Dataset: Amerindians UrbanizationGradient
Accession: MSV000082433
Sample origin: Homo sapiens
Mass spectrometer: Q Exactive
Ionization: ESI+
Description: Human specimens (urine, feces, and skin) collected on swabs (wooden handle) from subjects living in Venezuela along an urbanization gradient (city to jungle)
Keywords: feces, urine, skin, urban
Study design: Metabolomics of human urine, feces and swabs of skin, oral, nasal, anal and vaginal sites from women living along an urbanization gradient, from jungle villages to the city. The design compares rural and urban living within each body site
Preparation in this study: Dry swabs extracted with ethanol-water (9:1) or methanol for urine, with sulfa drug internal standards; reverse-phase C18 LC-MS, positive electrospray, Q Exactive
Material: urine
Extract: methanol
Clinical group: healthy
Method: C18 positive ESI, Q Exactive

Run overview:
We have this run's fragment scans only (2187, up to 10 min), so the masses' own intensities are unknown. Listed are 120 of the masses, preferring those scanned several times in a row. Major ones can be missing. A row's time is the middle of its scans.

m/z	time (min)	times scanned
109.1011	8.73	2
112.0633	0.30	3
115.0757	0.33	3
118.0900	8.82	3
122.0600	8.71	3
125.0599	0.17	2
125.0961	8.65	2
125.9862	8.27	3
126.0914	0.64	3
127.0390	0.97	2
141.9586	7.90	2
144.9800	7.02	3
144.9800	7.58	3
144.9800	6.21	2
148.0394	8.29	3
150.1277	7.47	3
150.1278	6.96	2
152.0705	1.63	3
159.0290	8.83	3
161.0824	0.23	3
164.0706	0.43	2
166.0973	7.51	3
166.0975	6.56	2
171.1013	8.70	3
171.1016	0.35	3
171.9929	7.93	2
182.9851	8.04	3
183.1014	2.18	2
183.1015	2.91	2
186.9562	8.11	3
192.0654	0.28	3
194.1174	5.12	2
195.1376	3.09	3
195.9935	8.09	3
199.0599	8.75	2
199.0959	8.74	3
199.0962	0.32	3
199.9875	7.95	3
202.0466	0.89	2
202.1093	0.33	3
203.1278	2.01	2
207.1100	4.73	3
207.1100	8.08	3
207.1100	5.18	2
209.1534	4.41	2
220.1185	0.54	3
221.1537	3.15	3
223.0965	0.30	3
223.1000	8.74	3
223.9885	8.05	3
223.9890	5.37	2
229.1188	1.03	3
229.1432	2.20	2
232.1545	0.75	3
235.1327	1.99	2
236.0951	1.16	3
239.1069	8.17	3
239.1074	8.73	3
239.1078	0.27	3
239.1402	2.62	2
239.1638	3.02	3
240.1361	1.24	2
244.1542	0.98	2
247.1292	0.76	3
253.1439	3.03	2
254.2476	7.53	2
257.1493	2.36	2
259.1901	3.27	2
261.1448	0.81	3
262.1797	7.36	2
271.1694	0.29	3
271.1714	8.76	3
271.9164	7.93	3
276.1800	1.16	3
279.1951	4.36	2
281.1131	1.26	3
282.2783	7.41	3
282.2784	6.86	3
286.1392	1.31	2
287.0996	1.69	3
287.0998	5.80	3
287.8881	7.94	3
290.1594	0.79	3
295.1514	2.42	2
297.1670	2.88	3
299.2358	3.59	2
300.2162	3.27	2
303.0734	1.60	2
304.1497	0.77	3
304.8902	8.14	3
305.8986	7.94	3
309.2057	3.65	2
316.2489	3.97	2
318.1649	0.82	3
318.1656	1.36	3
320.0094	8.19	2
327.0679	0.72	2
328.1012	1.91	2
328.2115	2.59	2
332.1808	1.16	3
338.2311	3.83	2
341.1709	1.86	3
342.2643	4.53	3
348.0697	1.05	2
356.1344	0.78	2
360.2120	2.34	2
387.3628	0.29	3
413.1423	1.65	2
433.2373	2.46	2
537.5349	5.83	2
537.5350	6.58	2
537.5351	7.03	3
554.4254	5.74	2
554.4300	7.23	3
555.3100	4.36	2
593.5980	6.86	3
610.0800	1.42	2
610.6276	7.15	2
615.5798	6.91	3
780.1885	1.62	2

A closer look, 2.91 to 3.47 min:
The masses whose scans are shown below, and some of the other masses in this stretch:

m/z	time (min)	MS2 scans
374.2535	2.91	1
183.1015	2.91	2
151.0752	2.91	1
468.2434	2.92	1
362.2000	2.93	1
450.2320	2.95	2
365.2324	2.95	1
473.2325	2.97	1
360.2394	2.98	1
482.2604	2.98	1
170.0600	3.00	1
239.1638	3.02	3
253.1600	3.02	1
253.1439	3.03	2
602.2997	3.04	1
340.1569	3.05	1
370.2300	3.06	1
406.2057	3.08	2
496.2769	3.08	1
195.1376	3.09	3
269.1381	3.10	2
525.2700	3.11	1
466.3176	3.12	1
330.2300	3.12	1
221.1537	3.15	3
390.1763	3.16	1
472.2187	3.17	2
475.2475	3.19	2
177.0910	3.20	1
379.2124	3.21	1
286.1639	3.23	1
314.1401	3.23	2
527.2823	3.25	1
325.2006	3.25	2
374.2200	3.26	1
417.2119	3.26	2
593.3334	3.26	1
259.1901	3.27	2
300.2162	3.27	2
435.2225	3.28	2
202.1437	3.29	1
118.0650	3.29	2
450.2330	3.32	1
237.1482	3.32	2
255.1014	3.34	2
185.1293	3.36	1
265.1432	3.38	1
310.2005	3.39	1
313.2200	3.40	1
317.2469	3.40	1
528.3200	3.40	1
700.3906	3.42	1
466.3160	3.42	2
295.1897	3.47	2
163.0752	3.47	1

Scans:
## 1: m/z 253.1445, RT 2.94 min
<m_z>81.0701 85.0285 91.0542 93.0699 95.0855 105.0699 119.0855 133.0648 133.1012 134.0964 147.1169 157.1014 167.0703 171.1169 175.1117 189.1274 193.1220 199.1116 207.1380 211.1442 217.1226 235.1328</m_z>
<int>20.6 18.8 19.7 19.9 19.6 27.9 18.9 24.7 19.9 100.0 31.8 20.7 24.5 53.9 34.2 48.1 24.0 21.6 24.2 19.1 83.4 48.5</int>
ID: Likely formula C14H20O4 ([M+H]+, ion C14H21O4+). Estimated probability 0.82.

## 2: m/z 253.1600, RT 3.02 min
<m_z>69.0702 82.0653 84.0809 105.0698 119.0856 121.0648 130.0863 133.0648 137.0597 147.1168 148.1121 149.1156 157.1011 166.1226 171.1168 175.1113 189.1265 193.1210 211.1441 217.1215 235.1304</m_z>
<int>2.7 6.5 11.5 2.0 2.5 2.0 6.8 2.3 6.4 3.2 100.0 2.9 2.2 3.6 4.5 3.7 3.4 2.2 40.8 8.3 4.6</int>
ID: No annotation.

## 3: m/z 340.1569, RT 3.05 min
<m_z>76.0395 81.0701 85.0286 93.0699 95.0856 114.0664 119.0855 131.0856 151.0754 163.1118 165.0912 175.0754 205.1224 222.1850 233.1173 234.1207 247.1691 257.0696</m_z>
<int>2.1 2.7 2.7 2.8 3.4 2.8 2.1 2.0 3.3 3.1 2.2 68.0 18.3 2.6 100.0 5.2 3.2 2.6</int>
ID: Formula candidates: C17H26NO4S+, score 0.64. The first would be C17H25NO4S as [M+H]+.

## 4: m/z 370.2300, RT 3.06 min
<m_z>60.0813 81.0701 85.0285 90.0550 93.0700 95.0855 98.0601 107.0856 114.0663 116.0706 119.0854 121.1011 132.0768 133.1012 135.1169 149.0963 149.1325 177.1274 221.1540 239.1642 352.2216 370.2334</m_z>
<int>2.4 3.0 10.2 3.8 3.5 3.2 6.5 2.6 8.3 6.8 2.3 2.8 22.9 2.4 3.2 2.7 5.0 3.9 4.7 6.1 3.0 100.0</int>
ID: Fragments with one fitting formula: 149.1325 C11H17+, 116.0706 C5H10NO2+, 98.0601 C5H8NO+, 90.0550 C3H8NO2+, 85.0285 C4H5O2+. Commonly read as 85.0285 (the acylcarnitine marker), though other structures fit.

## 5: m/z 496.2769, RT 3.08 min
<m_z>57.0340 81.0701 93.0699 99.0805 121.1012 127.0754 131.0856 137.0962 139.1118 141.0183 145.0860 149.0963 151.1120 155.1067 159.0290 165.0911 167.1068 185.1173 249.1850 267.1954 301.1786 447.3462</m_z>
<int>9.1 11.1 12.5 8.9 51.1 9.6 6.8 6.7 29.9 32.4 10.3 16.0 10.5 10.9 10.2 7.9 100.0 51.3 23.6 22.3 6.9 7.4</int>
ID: Likely formula C22H38O11 ([M+NH4]+, ion C22H42NO11+). Estimated probability 0.98.

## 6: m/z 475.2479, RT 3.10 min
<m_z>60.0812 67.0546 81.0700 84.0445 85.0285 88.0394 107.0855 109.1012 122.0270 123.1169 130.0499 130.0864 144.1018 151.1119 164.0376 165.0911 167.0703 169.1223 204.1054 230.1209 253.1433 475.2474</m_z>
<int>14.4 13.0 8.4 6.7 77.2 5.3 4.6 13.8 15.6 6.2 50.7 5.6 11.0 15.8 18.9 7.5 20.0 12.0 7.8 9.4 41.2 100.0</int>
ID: Likely formula C22H38N2O7S ([M+H]+, ion C22H39N2O7S+). Estimated probability 0.79.
Candidates for C22H38N2O7S [M+H]+, with the chance of each: CCCCCC=CC(CC(=O)OC(CC(=O)[O-])C[N+](C)(C)C)SCC(NC(C)=O)C(=O)O (in silico), p=0.11; CCCCCC=CC(CC(=O)OC(CCC(=O)[O-])[N+](C)(C)C)SCC(NC(C)=O)C(=O)O (in silico), p=0.05; other, p=0.84

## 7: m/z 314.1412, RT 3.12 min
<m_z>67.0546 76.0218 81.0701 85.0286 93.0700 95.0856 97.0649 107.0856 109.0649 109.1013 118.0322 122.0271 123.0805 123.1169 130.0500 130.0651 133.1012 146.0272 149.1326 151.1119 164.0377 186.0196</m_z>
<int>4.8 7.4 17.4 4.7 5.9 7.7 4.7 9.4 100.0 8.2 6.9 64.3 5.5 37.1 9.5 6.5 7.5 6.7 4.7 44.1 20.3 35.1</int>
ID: Likely formula C15H23NO4S ([M+H]+, ion C15H24NO4S+). Estimated probability 0.90. Class: Carboxylic acids and derivatives.

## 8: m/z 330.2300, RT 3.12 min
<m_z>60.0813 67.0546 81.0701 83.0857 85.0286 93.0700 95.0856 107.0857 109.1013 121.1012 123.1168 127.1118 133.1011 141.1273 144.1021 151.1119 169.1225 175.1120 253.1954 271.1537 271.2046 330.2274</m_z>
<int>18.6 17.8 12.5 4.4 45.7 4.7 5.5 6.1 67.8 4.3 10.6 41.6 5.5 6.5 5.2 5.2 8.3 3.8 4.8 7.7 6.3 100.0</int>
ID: Formula candidates: C16H33N3O2P+, score 0.24. Fragments with one fitting formula: 127.1118 C8H15O+, 109.1013 C8H13+, 85.0286 C4H5O2+, 67.0546 C5H7+, 60.0813 C3H10N+. Commonly read as 85.0286 (the acylcarnitine marker), though other structures fit.

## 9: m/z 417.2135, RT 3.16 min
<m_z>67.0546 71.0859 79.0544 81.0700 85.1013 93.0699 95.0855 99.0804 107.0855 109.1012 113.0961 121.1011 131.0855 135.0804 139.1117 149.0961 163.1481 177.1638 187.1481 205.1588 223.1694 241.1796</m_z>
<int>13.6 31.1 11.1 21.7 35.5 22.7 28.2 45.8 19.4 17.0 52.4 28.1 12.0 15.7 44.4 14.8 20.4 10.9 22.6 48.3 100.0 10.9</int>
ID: Likely formula C20H32O9 ([M+H]+, ion C20H33O9+). Estimated probability 0.79.

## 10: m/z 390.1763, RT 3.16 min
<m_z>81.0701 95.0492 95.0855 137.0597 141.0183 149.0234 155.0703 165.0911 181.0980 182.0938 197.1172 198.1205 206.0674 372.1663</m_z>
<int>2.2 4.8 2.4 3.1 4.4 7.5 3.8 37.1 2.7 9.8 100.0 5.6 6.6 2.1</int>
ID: Likely formula C17H24O9 ([M+NH4]+, ion C17H28NO9+). Estimated probability 0.98. Class: Organooxygen compounds.

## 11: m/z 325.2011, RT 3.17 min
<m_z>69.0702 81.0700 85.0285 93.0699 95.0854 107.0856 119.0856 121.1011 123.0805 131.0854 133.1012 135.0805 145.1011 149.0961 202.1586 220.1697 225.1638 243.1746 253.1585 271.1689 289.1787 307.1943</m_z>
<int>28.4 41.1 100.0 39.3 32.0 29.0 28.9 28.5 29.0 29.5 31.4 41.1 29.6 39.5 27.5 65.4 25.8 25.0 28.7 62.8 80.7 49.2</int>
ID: Precursor loses 3 H2O to 271.1689. Fragments with one fitting formula: 133.1012 C10H13+, 95.0854 C7H11+, 93.0699 C7H9+, 85.0285 C4H5O2+, 81.0700 C6H9+.

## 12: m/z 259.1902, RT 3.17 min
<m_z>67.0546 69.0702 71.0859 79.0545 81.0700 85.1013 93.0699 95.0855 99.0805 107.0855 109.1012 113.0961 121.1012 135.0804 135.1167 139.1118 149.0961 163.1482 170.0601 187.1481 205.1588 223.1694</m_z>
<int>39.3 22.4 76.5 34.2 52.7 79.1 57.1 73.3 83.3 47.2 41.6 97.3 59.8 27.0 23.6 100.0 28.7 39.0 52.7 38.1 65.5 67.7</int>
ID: A weak lead: FA 14:1;O2, C14H26O4, [M+H]+. Estimated probability 0.51.

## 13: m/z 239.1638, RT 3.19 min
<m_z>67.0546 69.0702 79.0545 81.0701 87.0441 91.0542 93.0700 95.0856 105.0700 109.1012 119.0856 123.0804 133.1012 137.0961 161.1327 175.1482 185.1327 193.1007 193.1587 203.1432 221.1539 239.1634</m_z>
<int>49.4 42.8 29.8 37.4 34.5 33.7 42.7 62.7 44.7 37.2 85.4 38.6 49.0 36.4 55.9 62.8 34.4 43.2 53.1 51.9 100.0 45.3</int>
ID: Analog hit: 5-hydroxyculmorin | CC1(C)C(O)CCC2(C)C3C(O)CC2(C)C(O)C31 | [M+H-H2O]+ | delta +1.9793 | +O -CH2. That gives C14H23O3+. The scaffold is a hypothesis.

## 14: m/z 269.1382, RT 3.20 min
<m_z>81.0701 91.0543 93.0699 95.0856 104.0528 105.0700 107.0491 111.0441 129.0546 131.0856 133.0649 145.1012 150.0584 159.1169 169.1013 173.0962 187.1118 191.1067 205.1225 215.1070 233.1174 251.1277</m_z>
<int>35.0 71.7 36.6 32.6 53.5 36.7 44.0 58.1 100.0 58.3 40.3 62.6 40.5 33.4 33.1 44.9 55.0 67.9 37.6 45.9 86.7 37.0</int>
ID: Likely formula C14H20O5 ([M+H]+, ion C14H21O5+). Estimated probability 0.80.

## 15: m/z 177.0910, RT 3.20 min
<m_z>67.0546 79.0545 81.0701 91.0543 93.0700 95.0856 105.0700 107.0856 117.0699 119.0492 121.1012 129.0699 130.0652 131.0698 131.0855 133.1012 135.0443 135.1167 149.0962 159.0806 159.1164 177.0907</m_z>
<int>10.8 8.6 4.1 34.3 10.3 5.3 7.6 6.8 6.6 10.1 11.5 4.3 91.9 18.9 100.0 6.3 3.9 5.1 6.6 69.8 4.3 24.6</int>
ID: Composition C11H13O2+; not identified further. Estimated probability 1.00.

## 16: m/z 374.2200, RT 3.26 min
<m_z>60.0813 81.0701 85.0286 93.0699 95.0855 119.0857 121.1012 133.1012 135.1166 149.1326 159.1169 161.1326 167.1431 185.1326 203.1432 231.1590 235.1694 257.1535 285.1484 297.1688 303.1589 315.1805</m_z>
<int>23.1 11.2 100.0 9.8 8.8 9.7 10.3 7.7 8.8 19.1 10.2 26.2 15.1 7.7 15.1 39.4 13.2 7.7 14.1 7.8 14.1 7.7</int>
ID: Fragments with one fitting formula: 161.1326 C12H17+, 149.1326 C11H17+, 85.0286 C4H5O2+, 81.0701 C6H9+, 60.0813 C3H10N+. Commonly read as 85.0286 (the acylcarnitine marker), though other structures fit.

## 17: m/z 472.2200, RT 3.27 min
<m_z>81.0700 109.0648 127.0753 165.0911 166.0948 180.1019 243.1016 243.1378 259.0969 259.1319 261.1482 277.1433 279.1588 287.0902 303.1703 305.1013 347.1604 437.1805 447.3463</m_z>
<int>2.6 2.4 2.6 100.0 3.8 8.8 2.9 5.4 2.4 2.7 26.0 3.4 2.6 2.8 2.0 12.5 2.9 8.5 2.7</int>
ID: Tentatively alpha-CEHC glucuronide, Cc1c(C)c2c(c(C)c1OC1OC(C(=O)O)C(O)C(O)C1O)CCC(C)(CCC(=O)O)O2 or a related isomer (C22H30O10, [M+NH4]+). Estimated probability 0.70. Class: Organooxygen compounds.
Candidates for C22H30O10 [M+NH4]+, with the chance of each: alpha-CEHC glucuronide, Cc1c(C)c2c(c(C)c1OC1OC(C(=O)O)C(O)C(O)C1O)CCC(C)(CCC(=O)O)O2, p=0.13; other, p=0.87

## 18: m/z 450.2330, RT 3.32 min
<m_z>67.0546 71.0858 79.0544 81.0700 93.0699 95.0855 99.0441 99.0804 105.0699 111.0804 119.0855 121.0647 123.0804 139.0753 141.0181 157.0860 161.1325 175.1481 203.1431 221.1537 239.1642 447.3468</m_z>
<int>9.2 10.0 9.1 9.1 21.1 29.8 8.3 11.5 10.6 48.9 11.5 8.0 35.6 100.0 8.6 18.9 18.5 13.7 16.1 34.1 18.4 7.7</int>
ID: Likely formula C20H32O10 ([M+NH4]+, ion C20H36NO10+). Estimated probability 0.81.

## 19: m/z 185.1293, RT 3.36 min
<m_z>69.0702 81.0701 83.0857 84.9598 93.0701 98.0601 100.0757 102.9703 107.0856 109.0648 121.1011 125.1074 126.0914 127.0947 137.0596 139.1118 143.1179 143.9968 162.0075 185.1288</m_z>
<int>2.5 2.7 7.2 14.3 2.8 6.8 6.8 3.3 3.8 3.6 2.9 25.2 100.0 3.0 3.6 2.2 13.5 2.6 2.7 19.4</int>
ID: Likely formula C9H16N2O2 ([M+H]+, ion C9H17N2O2+). Estimated probability 0.80.
Candidates for C9H16N2O2 [M+H]+, with the chance of each: N-[3-(2-oxopyrrolidin-1-yl)propyl]acetamide, CC(=O)NCCCN1CCCC1=O, p=0.35; other, p=0.65

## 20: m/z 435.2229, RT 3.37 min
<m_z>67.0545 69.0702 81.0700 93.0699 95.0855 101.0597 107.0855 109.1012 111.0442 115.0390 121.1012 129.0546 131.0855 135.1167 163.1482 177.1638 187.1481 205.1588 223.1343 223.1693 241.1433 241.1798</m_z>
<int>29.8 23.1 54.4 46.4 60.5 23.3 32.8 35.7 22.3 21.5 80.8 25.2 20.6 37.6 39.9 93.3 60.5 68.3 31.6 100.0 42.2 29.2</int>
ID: Best ion formula, uncertain: C20H35O10+. Another ion of the same compound would help confirm this. Estimated probability 0.62.

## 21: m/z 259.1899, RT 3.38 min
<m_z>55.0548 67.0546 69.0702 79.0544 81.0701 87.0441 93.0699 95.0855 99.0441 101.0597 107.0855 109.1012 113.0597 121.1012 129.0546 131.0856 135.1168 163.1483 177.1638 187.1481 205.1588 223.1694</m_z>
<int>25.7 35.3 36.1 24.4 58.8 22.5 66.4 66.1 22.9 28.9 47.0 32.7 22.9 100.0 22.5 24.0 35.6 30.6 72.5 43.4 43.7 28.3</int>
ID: Likely formula C14H26O4 ([M+H]+, ion C14H27O4+). Estimated probability 0.90.

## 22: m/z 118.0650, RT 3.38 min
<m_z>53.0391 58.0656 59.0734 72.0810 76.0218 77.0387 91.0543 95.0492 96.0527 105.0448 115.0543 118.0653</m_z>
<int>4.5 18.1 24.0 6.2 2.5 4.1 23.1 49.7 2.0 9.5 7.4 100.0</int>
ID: Composition C8H8N+; not identified further.

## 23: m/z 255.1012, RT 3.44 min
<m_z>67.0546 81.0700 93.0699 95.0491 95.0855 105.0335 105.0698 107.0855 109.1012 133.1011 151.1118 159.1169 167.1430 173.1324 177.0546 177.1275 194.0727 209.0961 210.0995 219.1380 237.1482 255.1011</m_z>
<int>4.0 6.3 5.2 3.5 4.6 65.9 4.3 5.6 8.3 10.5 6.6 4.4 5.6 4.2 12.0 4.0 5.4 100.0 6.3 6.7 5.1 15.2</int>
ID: [M+H]+ of C16H14O3, probably Ketoprofen, CC(C(=O)O)c1cccc(C(=O)c2ccccc2)c1. Estimated probability 0.71. Class: Benzene and substituted derivatives.
Candidates for C16H14O3 [M+H]+, with the chance of each: Ketoprofen, CC(C(=O)O)c1cccc(C(=O)c2ccccc2)c1, p=0.71; other, p=0.29

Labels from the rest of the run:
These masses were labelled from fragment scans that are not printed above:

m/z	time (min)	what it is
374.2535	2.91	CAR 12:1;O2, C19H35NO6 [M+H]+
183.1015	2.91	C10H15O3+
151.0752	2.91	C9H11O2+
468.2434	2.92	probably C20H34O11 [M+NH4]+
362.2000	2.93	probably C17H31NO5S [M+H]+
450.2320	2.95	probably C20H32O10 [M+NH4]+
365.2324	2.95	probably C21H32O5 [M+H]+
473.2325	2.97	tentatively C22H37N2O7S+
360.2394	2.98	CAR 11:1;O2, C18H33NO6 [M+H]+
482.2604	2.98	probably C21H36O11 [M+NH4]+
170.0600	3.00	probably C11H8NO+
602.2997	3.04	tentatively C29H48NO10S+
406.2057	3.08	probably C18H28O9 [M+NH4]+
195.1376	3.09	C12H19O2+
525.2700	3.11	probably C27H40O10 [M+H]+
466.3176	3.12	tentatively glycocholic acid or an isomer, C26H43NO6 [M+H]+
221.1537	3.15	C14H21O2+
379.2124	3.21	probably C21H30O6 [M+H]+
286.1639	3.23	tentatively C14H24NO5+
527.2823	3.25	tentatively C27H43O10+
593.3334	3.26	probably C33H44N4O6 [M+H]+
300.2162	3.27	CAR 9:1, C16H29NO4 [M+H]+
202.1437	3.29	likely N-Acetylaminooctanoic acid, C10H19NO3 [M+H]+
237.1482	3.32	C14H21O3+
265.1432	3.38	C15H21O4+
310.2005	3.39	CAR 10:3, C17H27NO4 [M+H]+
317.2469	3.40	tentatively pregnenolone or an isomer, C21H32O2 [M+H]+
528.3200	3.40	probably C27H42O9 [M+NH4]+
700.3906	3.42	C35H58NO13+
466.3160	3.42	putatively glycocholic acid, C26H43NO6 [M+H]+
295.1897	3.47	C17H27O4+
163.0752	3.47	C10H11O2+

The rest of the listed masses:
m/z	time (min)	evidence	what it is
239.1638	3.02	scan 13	C14H23O3+
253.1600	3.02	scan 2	no label
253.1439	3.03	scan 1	probably C14H20O4 [M+H]+
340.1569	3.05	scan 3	no label
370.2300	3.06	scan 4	no label
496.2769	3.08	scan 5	probably C22H38O11 [M+NH4]+
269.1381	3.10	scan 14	probably C14H20O5 [M+H]+
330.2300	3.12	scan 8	no label
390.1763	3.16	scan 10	probably C17H24O9 [M+NH4]+
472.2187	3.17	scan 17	tentatively alpha-CEHC glucuronide or an isomer, C22H30O10 [M+NH4]+
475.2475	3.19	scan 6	probably C22H38N2O7S [M+H]+
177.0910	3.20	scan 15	C11H13O2+
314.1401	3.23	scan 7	probably C15H23NO4S [M+H]+
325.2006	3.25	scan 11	no label
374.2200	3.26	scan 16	no label
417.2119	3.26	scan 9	probably C20H32O9 [M+H]+
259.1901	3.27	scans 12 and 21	tentatively FA 14:1;O2, C14H26O4 [M+H]+
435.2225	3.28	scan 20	tentatively C20H35O10+
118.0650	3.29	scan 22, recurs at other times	probably C8H8N+ (perhaps background, or a peak's tail)
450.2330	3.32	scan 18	probably C20H32O10 [M+NH4]+
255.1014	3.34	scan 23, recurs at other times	likely Ketoprofen, C16H14O3 [M+H]+ (perhaps background, or a peak's tail)
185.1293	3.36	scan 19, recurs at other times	probably C9H16N2O2 [M+H]+ (perhaps background, or a peak's tail)
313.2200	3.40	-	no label